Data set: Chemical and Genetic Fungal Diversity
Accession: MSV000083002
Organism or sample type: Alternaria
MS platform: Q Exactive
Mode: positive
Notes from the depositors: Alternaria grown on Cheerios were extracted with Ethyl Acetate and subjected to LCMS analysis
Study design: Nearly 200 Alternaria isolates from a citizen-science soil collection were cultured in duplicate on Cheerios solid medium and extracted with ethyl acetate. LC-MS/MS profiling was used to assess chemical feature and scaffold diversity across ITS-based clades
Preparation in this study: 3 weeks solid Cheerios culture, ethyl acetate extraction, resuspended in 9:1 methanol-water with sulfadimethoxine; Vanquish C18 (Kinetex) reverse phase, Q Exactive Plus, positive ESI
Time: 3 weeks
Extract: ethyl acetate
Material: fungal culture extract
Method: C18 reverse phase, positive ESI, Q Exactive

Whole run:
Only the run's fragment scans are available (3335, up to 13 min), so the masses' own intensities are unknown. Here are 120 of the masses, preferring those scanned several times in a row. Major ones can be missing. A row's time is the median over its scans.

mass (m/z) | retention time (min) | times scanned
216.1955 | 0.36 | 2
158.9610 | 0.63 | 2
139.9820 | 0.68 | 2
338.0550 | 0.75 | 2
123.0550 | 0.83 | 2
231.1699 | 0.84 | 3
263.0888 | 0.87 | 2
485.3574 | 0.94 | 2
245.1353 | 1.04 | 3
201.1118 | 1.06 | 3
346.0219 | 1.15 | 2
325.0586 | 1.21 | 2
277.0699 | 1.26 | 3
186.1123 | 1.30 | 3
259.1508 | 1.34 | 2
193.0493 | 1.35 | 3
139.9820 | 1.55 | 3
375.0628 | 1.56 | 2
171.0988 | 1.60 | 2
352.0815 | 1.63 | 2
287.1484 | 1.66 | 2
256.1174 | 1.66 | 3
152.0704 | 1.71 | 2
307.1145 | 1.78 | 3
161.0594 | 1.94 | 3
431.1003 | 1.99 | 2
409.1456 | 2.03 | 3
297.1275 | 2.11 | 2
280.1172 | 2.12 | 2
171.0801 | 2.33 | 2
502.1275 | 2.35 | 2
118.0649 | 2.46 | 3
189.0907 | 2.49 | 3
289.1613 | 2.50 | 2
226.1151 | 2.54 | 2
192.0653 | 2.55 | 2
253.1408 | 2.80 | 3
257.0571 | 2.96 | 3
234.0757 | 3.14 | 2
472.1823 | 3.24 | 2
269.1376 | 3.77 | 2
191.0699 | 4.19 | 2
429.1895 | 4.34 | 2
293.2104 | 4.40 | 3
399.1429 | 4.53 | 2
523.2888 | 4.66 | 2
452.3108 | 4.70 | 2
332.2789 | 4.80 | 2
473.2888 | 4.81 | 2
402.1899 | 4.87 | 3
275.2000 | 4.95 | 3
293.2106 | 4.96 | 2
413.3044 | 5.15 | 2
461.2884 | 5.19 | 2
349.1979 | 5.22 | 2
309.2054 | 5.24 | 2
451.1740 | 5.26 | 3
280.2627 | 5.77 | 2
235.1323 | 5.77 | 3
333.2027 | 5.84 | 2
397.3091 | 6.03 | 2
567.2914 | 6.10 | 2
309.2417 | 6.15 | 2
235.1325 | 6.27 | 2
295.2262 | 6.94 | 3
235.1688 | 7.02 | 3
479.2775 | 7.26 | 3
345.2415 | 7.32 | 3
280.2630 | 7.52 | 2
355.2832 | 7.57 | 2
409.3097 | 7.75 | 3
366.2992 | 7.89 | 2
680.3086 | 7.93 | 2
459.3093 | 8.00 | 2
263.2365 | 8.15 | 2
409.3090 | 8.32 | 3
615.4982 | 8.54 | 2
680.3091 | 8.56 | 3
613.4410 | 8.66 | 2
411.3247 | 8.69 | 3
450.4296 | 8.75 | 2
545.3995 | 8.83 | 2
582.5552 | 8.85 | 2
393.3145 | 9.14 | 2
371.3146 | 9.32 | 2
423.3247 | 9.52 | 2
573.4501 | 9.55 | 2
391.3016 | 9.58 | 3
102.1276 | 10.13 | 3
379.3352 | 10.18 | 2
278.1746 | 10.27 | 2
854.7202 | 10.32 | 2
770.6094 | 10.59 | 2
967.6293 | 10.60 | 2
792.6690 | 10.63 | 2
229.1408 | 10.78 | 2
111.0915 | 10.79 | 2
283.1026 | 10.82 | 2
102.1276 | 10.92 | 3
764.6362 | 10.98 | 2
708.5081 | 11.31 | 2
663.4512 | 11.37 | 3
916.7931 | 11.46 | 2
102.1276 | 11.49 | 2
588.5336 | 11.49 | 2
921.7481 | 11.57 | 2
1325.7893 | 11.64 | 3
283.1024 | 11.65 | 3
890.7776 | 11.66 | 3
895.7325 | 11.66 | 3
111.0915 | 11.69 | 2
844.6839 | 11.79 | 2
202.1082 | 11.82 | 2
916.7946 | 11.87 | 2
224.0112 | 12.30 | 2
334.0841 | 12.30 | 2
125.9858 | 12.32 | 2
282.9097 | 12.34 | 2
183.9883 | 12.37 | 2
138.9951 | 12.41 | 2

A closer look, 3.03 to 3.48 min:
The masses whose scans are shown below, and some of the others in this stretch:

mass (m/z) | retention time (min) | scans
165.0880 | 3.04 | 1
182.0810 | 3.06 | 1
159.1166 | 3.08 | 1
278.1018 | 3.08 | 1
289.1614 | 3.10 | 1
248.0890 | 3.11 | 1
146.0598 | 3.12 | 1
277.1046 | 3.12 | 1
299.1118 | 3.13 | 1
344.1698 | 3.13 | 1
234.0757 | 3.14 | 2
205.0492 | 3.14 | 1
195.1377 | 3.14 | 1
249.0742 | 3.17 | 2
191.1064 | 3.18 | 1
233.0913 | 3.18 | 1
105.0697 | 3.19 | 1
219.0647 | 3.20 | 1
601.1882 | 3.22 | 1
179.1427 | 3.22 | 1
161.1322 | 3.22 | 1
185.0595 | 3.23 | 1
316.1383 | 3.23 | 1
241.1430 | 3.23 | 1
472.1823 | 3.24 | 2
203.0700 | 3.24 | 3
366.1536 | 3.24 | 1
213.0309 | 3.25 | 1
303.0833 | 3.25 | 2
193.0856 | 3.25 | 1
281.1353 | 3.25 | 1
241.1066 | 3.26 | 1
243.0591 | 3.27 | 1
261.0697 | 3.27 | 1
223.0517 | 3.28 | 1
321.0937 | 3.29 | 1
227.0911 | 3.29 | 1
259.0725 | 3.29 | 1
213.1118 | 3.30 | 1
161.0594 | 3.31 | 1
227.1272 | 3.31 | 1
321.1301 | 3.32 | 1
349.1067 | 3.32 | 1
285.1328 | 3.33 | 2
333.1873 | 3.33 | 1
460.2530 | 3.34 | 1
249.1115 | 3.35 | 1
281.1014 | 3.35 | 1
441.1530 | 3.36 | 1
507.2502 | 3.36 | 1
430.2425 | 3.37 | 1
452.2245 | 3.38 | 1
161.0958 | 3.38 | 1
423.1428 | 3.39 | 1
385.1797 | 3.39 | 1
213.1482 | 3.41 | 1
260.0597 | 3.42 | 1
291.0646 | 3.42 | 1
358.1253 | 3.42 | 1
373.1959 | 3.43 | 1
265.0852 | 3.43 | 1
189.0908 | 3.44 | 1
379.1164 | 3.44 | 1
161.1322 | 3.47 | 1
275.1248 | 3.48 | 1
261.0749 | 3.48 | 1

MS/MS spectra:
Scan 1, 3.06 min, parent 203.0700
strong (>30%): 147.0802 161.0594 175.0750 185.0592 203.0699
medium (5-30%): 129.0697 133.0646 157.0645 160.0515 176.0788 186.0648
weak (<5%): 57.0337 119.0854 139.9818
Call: The ion is C12H11O3+. Estimated probability 1.00.
Peaks:
  203.0699 = C12H11O3+ precursor
  185.0592 = C12H9O2+ loss of H2O
  175.0750 = C11H11O2+ loss of CO
  161.0594 = C10H9O2+ loss of C2H2O
  160.0515 = C10H8O2+•
  157.0645 = C11H9O+ loss of CH2O2
  147.0802 = C10H11O+ loss of C2O2
  133.0646 = C9H9O+ loss of C3H2O2
  129.0697 = C10H9+ loss of C2H2O3

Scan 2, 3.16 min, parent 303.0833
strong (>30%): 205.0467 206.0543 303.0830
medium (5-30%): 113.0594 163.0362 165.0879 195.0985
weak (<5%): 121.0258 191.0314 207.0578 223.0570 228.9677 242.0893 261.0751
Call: Ion C14H16NaO6+, likely [M+Na]+ of C14H16O6; structure open. Estimated probability 0.99.
Peaks:
  303.0830 = C14H16NaO6+ precursor
  206.0543 = C9H11NaO4+•
  205.0467 = C9H10NaO4+ loss of C5H6O2
  163.0362 = C7H8NaO3+
  113.0594 = C6H9O2+
Candidates for C14H16O6 [M+Na]+, with the chance of each:
  COc1cc(C(C)(O)C2OC(=O)C=C2C)oc(=O)c1C (in silico) 0.14
  COC1=CC(=O)OC2(C)C1C1C(OC)=CC(=O)OC12C 0.04
  other 0.82

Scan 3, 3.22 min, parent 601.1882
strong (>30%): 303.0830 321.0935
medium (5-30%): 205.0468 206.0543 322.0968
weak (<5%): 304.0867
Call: Ion C28H34NaO13+, likely [M+Na]+ of C28H34O13; structure open. Estimated probability 0.76.
Peaks:
  321.0935 = C14H18NaO7+
  303.0830 = C14H16NaO6+
  205.0468 = C9H10NaO4+

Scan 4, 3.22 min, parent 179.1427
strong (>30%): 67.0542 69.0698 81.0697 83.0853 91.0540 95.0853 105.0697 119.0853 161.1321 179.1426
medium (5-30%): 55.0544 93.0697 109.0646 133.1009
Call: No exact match. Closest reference: 12-Hydroxy lauric acid, O=C(O)CCCCCCCCCCCO ([M+H-2H2O]+ 181.1587), shifted by -2.0157 (-H2). (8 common, 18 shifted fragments) That gives C12H19O+. The formula is firmer than the structure.
Peaks:
  179.1426 = C12H19O+ precursor
  161.1321 = C12H17+ loss of H2O
  133.1009 = C10H13+ loss of C2H6O
  119.0853 = C9H11+ loss of C3H8O
  109.0646 = C7H9O+ loss of C5H10
  105.0697 = C8H9+ loss of C4H10O
  95.0853 = C7H11+ loss of C5H8O
  93.0697 = C7H9+ loss of C5H10O
  91.0540 = C7H7+ loss of C5H12O
  83.0853 = C6H11+ loss of C6H8O
  81.0697 = C6H9+ loss of C6H10O
  69.0698 = C5H9+
  67.0542 = C5H7+
  55.0544 = C4H7+

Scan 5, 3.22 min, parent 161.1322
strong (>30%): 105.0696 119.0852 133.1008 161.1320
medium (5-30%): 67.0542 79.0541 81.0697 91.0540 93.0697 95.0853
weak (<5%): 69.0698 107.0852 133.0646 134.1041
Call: The ion is C12H17+. Estimated probability 0.99.
Peaks:
  161.1320 = C12H17+ precursor
  133.1008 = C10H13+ loss of C2H4
  119.0852 = C9H11+ loss of C3H6
  107.0852 = C8H11+ loss of C4H6
  105.0696 = C8H9+ loss of C4H8
  95.0853 = C7H11+ loss of C5H6
  93.0697 = C7H9+ loss of C5H8
  91.0540 = C7H7+ loss of C5H10
  81.0697 = C6H9+ loss of C6H8
  79.0541 = C6H7+ loss of C6H10
  69.0698 = C5H9+ loss of C7H8
  67.0542 = C5H7+ loss of C7H10

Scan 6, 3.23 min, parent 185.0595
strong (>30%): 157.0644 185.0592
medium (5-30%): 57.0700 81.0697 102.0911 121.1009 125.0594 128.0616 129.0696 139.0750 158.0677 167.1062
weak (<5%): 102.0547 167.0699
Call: Ion C12H9O2+, likely [M+H]+ of C12H8O2; structure open. Estimated probability 0.75.
Peaks:
  185.0592 = C12H9O2+ precursor
  157.0644 = C11H9O+ loss of CO
  129.0696 = C10H9+ loss of C2O2

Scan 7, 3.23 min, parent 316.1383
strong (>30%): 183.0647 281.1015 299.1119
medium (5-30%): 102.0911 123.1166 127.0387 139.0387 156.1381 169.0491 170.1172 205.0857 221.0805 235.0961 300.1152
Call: The ion is C14H22NO7+. Estimated probability 1.00.
Peaks:
  299.1119 = C14H19O7+ loss of NH3
  281.1015 = C14H17O6+ loss of H2O + NH3
  235.0961 = C13H15O4+
  221.0805 = C12H13O4+
  205.0857 = C12H13O3+
  183.0647 = C9H11O4+
  170.1172 = C9H16NO2+
  169.0491 = C8H9O4+
  156.1381 = C9H18NO+
  139.0387 = C7H7O3+
  127.0387 = C6H7O3+
  123.1166 = C9H15+

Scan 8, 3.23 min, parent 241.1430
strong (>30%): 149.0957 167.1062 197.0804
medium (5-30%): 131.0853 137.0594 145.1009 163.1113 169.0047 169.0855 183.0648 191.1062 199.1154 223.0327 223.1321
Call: Ion C13H21O4+, likely [M+H]+ of C13H20O4; structure open. Estimated probability 0.88.
Peaks:
  223.1321 = C13H19O3+ loss of H2O
  197.0804 = C10H13O4+ loss of C3H8
  191.1062 = C12H15O2+
  183.0648 = C9H11O4+ loss of C4H10
  169.0855 = C9H13O3+ loss of C4H8O
  167.1062 = C10H15O2+ loss of C3H6O2
  163.1113 = C11H15O+ loss of C2H6O3
  149.0957 = C10H13O+ loss of C3H8O3
  145.1009 = C11H13+
  137.0594 = C8H9O2+
  131.0853 = C10H11+

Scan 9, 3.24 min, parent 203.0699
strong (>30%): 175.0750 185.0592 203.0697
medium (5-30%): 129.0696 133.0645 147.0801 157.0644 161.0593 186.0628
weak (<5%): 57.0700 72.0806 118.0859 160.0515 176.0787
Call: The ion is C12H11O3+. Estimated probability 1.00.
Peaks:
  203.0697 = C12H11O3+ precursor
  185.0592 = C12H9O2+ loss of H2O
  175.0750 = C11H11O2+ loss of CO
  161.0593 = C10H9O2+ loss of C2H2O
  157.0644 = C11H9O+ loss of CH2O2
  147.0801 = C10H11O+ loss of C2O2
  133.0645 = C9H9O+ loss of C3H2O2
  129.0696 = C10H9+ loss of C2H2O3

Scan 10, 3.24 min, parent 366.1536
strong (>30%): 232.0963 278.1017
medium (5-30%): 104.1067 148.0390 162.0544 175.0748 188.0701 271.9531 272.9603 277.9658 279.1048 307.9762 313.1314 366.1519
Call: Tentative composition C18H24NO7+. Estimated probability 0.84.
Peaks:
  366.1519 = C18H24NO7+ precursor
  278.1017 = C14H16NO5+ loss of C4H8O2
  232.0963 = C13H14NO3+
  188.0701 = C11H10NO2+
  175.0748 = C11H11O2+
  162.0544 = C9H8NO2+
  148.0390 = C8H6NO2+
  104.1067 = C5H14NO+

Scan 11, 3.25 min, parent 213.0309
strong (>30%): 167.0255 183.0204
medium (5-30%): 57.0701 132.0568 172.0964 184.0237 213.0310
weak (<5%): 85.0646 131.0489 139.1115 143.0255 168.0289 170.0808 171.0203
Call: Tentative composition C10H10ClO3+. Estimated probability 0.63.
Peaks:
  213.0310 = C10H10ClO3+ precursor
  183.0204 = C9H8ClO2+ loss of CH2O
  167.0255 = C9H8ClO+ loss of CH2O2
  132.0568 = C9H8O+•

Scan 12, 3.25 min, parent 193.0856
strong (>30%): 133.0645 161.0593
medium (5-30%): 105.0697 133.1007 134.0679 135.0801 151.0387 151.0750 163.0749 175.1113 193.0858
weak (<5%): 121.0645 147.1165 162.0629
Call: The ion is C11H13O3+. Estimated probability 1.00.
Peaks:
  193.0858 = C11H13O3+ precursor
  163.0749 = C10H11O2+ loss of CH2O
  161.0593 = C10H9O2+ loss of CH4O
  151.0750 = C9H11O2+ loss of C2H2O
  151.0387 = C8H7O3+ loss of C3H6
  135.0801 = C9H11O+ loss of C2H2O2
  133.0645 = C9H9O+ loss of C2H4O2
  121.0645 = C8H9O+ loss of C3H4O2
  105.0697 = C8H9+ loss of C3H4O3

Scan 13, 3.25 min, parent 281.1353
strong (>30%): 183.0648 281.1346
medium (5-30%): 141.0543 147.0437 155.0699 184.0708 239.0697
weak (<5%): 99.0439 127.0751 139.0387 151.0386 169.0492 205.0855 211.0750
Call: Tentative composition C13H22NaO5+. Another ion of the same compound would help confirm this. Estimated probability 0.72.
Peaks:
  281.1346 = C13H22NaO5+ precursor
  183.0648 = C9H11O4+
  155.0699 = C8H11O3+
  147.0437 = C9H7O2+
  141.0543 = C7H9O3+
  127.0751 = C7H11O2+

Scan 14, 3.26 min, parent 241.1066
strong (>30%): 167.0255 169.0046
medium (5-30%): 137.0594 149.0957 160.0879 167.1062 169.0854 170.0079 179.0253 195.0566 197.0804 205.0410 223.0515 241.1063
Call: The ion is C12H17O5+. A better scan would help confirm this. Much of the strong signal is not assigned to this ion.

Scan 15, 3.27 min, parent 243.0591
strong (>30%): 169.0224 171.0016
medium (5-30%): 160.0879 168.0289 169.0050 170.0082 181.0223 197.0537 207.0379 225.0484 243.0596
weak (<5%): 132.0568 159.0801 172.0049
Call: Precursor loses CH2O2 to 197.0537. By mass alone: 170.0082 C6H4NO5+.

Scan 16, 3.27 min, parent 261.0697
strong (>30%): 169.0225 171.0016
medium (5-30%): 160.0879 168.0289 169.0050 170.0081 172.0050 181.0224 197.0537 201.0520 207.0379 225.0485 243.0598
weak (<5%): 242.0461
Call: Tentative composition C12H16ClO4+. What was isolated is the M+2 isotope of that ion.

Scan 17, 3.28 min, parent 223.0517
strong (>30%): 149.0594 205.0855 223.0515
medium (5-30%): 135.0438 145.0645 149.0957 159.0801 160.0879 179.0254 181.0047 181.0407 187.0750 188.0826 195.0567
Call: Tentative composition C12H12ClO2+. Estimated probability 0.83.
Peaks:
  223.0515 = C12H12ClO2+ precursor
  195.0567 = C11H12ClO+ loss of CO
  188.0826 = C12H12O2+•
  187.0750 = C12H11O2+ loss of HCl
  181.0407 = C10H10ClO+ loss of C2H2O
  181.0047 = C9H6ClO2+ loss of C3H6
  179.0254 = C10H8ClO+ loss of C2H4O
  160.0879 = C11H12O+•
  159.0801 = C11H11O+ loss of CHClO
  149.0594 = C9H9O2+ loss of C3H3Cl
  145.0645 = C10H9O+ loss of C2H3ClO
  135.0438 = C8H7O2+ loss of C4H5Cl
Candidates for C12H11ClO2 [M+H]+, with the chance of each:
  (3-chloromethylene-2,3-dihydrobenzo[b]oxepin-7-yl)methanol, OCc1ccc2c(c1)C=CC(=CCl)CO2 0.14
  6-chloro-2,2-dimethylchromene-3-carbaldehyde, CC1(C)Oc2ccc(Cl)cc2C=C1C=O 0.04
  1-chloro-6-methoxy-3,4-dihydronaphthalene-2-carbaldehyde, COc1ccc2c(c1)CCC(C=O)=C2Cl 0.03
  other 0.79

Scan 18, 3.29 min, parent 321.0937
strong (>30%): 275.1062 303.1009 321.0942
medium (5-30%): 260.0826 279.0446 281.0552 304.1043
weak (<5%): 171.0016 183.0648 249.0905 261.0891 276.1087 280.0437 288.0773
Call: The ion is C14H18NaO7+. Another ion of the same compound would help confirm this.

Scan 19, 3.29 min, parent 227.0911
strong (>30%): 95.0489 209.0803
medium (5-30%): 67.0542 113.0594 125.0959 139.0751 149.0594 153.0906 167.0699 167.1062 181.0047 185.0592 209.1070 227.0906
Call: Ion C11H15O5+, likely [M+H]+ of C11H14O5; structure open. Estimated probability 0.84.
Peaks:
  227.0906 = C11H15O5+ precursor
  209.0803 = C11H13O4+ loss of H2O
  167.0699 = C9H11O3+ loss of C2H4O2
  153.0906 = C9H13O2+ loss of C2H2O3
  149.0594 = C9H9O2+ loss of C2H6O3
  139.0751 = C8H11O2+ loss of C3H4O3
  125.0959 = C8H13O+
  113.0594 = C6H9O2+
  95.0489 = C6H7O+
  67.0542 = C5H7+

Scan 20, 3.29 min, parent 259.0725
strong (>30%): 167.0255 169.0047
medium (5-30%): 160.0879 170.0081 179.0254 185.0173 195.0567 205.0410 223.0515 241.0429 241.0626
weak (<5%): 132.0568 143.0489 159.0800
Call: Ion C12H16ClO4+, likely [M+H]+ of C12H15ClO4; structure open. Estimated probability 0.97.
Peaks:
  241.0626 = C12H14ClO3+ loss of H2O
  223.0515 = C12H12ClO2+ loss of 2 H2O
  205.0410 = C12H10ClO+ loss of 3 H2O
  195.0567 = C11H12ClO+ loss of CH2O2 + H2O
  179.0254 = C10H8ClO+
  169.0047 = C8H6ClO2+ loss of C4H10O2
  167.0255 = C9H8ClO+ loss of C3H8O3
Candidates for C12H15ClO4 [M+H]+, with the chance of each:
  CC(O)C(O)CC1OCc2c1ccc(Cl)c2O (in silico) 0.13
  other 0.87

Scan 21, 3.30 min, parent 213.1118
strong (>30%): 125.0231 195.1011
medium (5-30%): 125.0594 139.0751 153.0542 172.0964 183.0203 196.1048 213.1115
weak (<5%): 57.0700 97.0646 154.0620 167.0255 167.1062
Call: Ion C11H17O4+, likely [M+H]+ of C11H16O4; structure open. Estimated probability 0.96.
Peaks:
  213.1115 = C11H17O4+ precursor
  195.1011 = C11H15O3+ loss of H2O
  153.0542 = C8H9O3+ loss of C3H8O
  139.0751 = C8H11O2+ loss of C3H6O2
  125.0594 = C7H9O2+ loss of C4H8O2
  125.0231 = C6H5O3+ loss of C5H12O

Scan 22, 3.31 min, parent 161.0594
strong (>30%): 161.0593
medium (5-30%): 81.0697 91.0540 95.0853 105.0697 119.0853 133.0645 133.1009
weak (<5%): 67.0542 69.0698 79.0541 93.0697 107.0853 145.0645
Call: The ion is C10H9O2+. Estimated probability 1.00.
Peaks:
  161.0593 = C10H9O2+ precursor
  133.0645 = C9H9O+ loss of CO
  105.0697 = C8H9+ loss of C2O2
  91.0540 = C7H7+ loss of C3H2O2
  79.0541 = C6H7+ loss of C4H2O2

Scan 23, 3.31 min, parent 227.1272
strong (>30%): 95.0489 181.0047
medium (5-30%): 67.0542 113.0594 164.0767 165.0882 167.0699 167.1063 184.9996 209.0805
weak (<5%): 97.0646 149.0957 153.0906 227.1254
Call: Ion C12H19O4+, likely [M+H]+ of C12H18O4; structure open. Estimated probability 0.71.
Peaks:
  227.1254 = C12H19O4+ precursor
  167.1063 = C10H15O2+ loss of C2H4O2
  167.0699 = C9H11O3+ loss of C3H8O
  153.0906 = C9H13O2+ loss of C3H6O2
  149.0957 = C10H13O+ loss of C2H6O3
  113.0594 = C6H9O2+
  97.0646 = C6H9O+
  95.0489 = C6H7O+
  67.0542 = C5H7+

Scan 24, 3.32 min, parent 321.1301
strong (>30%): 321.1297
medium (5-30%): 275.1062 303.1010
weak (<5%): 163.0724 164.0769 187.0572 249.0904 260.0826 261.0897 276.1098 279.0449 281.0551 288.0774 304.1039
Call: Tentative composition C15H22NaO6+. Another ion of the same compound would help confirm this.

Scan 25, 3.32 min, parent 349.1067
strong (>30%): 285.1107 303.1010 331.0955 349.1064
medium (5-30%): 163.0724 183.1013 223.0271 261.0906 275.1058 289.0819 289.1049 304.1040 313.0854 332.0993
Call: Tentative composition C21H17O5+. Estimated probability 0.51.
Peaks:
  349.1064 = C21H17O5+ precursor
  331.0955 = C21H15O4+ loss of H2O
  313.0854 = C21H13O3+ loss of 2 H2O
  303.1010 = C20H15O3+ loss of CH2O2
  275.1058 = C19H15O2+ loss of C2H2O3
  261.0906 = C18H13O2+ loss of C3H4O3

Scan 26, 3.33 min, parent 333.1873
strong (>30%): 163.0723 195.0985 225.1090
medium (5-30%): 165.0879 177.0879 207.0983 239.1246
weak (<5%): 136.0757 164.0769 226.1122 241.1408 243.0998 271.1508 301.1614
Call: Ion C12H25N6O5+, likely [M+H]+ of C12H24N6O5; structure open. Estimated probability 0.98.
Peaks:
  239.1246 = C9H15N6O2+
  177.0879 = C7H9N6+
  165.0879 = C6H9N6+
  163.0723 = C6H7N6+
Candidates for C12H24N6O5 [M+H]+, with the chance of each:
  COCN(COC)c1nc(NCO)nc(N(COC)COC)n1 0.47
  COCNc1nc(N(CO)COC)nc(N(COC)COC)n1 0.30
  other 0.23

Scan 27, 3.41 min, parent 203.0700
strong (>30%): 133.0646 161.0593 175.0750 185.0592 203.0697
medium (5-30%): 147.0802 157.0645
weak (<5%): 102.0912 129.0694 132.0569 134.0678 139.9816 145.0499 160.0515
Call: The ion is C12H11O3+. Possibly formed in the source. Estimated probability 1.00.
Peaks:
  203.0697 = C12H11O3+ precursor
  185.0592 = C12H9O2+ loss of H2O
  175.0750 = C11H11O2+ loss of CO
  161.0593 = C10H9O2+ loss of C2H2O
  157.0645 = C11H9O+ loss of CH2O2
  147.0802 = C10H11O+ loss of C2O2
  133.0646 = C9H9O+ loss of C3H2O2
  129.0694 = C10H9+ loss of C2H2O3

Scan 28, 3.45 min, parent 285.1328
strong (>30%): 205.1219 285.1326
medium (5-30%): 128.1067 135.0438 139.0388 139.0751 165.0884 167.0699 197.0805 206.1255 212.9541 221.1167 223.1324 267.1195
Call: Ion C14H21O6+, likely [M+H]+ of C14H20O6; structure open. Estimated probability 0.97.
Peaks:
  285.1326 = C14H21O6+ precursor
  223.1324 = C13H19O3+ loss of CH2O3
  221.1167 = C13H17O3+ loss of CH2O2 + H2O
  205.1219 = C13H17O2+ loss of CH4O4
  197.0805 = C10H13O4+ loss of C4H8O2
  167.0699 = C9H11O3+
  139.0751 = C8H11O2+
  139.0388 = C7H7O3+
  135.0438 = C8H7O2+
Candidates for C14H20O6 [M+H]+, with the chance of each:
  COc1cc(C(C)CC(C)(O)CC(=O)O)oc(=O)c1C 0.43
  other 0.57

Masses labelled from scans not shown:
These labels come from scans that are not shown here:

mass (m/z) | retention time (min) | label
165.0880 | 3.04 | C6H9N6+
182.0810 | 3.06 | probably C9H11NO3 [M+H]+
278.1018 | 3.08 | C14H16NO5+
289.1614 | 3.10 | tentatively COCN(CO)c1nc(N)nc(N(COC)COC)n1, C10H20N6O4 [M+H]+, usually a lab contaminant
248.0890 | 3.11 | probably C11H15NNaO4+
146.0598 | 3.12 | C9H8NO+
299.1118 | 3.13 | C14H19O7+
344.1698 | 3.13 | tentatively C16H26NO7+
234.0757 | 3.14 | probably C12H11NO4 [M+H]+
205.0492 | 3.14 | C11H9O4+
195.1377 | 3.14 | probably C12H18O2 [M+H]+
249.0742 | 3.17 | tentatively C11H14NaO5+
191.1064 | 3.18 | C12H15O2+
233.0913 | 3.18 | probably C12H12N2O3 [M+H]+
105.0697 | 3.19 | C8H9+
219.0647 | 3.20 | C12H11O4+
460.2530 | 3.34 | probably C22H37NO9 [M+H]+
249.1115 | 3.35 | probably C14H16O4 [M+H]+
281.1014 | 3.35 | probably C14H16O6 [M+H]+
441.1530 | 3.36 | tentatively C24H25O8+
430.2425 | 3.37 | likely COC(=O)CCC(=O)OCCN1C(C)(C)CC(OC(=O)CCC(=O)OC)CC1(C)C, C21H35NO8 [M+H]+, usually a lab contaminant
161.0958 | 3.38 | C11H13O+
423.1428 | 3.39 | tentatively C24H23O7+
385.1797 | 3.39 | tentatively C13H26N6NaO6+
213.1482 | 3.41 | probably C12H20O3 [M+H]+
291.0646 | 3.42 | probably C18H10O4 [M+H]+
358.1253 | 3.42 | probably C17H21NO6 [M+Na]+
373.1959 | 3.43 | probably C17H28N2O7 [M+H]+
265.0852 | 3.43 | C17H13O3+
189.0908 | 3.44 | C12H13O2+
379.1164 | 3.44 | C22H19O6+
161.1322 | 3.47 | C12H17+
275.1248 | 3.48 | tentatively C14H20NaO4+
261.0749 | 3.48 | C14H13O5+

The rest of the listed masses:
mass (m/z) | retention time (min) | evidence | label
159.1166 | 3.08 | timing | probably [M+H-2H2O]+ of the molecule that gives 195.1377 (C12H18O2)
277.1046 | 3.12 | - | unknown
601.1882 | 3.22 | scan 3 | probably C28H34O13 [M+Na]+
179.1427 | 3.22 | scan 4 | C12H19O+
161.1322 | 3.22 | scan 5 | C12H17+
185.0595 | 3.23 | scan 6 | probably C12H8O2 [M+H]+
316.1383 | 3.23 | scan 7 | C14H22NO7+
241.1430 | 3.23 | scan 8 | probably C13H20O4 [M+H]+
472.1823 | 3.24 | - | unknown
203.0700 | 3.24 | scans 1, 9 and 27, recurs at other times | C12H11O3+ (perhaps background, or a peak's tail)
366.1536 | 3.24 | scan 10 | tentatively C18H24NO7+
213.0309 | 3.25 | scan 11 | tentatively C10H10ClO3+
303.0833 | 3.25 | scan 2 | probably C14H16O6 [M+Na]+
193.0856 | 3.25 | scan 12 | C11H13O3+
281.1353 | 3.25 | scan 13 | tentatively C13H22NaO5+
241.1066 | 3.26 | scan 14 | probably C12H17O5+ (the spectrum may be mixed)
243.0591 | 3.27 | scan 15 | unknown
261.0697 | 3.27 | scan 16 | perhaps an isotope peak of C12H16ClO4+
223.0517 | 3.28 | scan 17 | tentatively C12H12ClO2+
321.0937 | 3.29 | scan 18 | probably C14H18NaO7+
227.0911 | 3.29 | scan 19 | probably C11H14O5 [M+H]+
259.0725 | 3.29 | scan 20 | probably C12H15ClO4 [M+H]+
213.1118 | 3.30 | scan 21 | probably C11H16O4 [M+H]+
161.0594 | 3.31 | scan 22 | C10H9O2+
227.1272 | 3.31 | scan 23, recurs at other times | probably C12H18O4 [M+H]+ (perhaps background, or a peak's tail)
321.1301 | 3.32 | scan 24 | tentatively C15H22NaO6+
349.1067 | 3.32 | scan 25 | tentatively C21H17O5+
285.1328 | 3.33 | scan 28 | probably C14H20O6 [M+H]+
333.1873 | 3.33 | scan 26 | probably C12H24N6O5 [M+H]+
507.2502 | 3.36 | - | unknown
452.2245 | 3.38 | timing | probably [M+Na]+ of the molecule that gives 430.2425 (C21H35NO8), usually a lab contaminant
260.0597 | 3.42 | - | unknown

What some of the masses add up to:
- At 3.14 min, 2 masses probably come from one molecule, C12H18O2: 195.1377 [M+H]+ and 159.1166 [M+H-2H2O]+.
- At 3.37 min, 2 masses probably come from one molecule, likely COC(=O)CCC(=O)OCCN1C(C)(C)CC(OC(=O)CCC(=O)OC)CC1(C)C (C21H35NO8), usually a lab contaminant: 430.2425 [M+H]+ and 452.2245 [M+Na]+.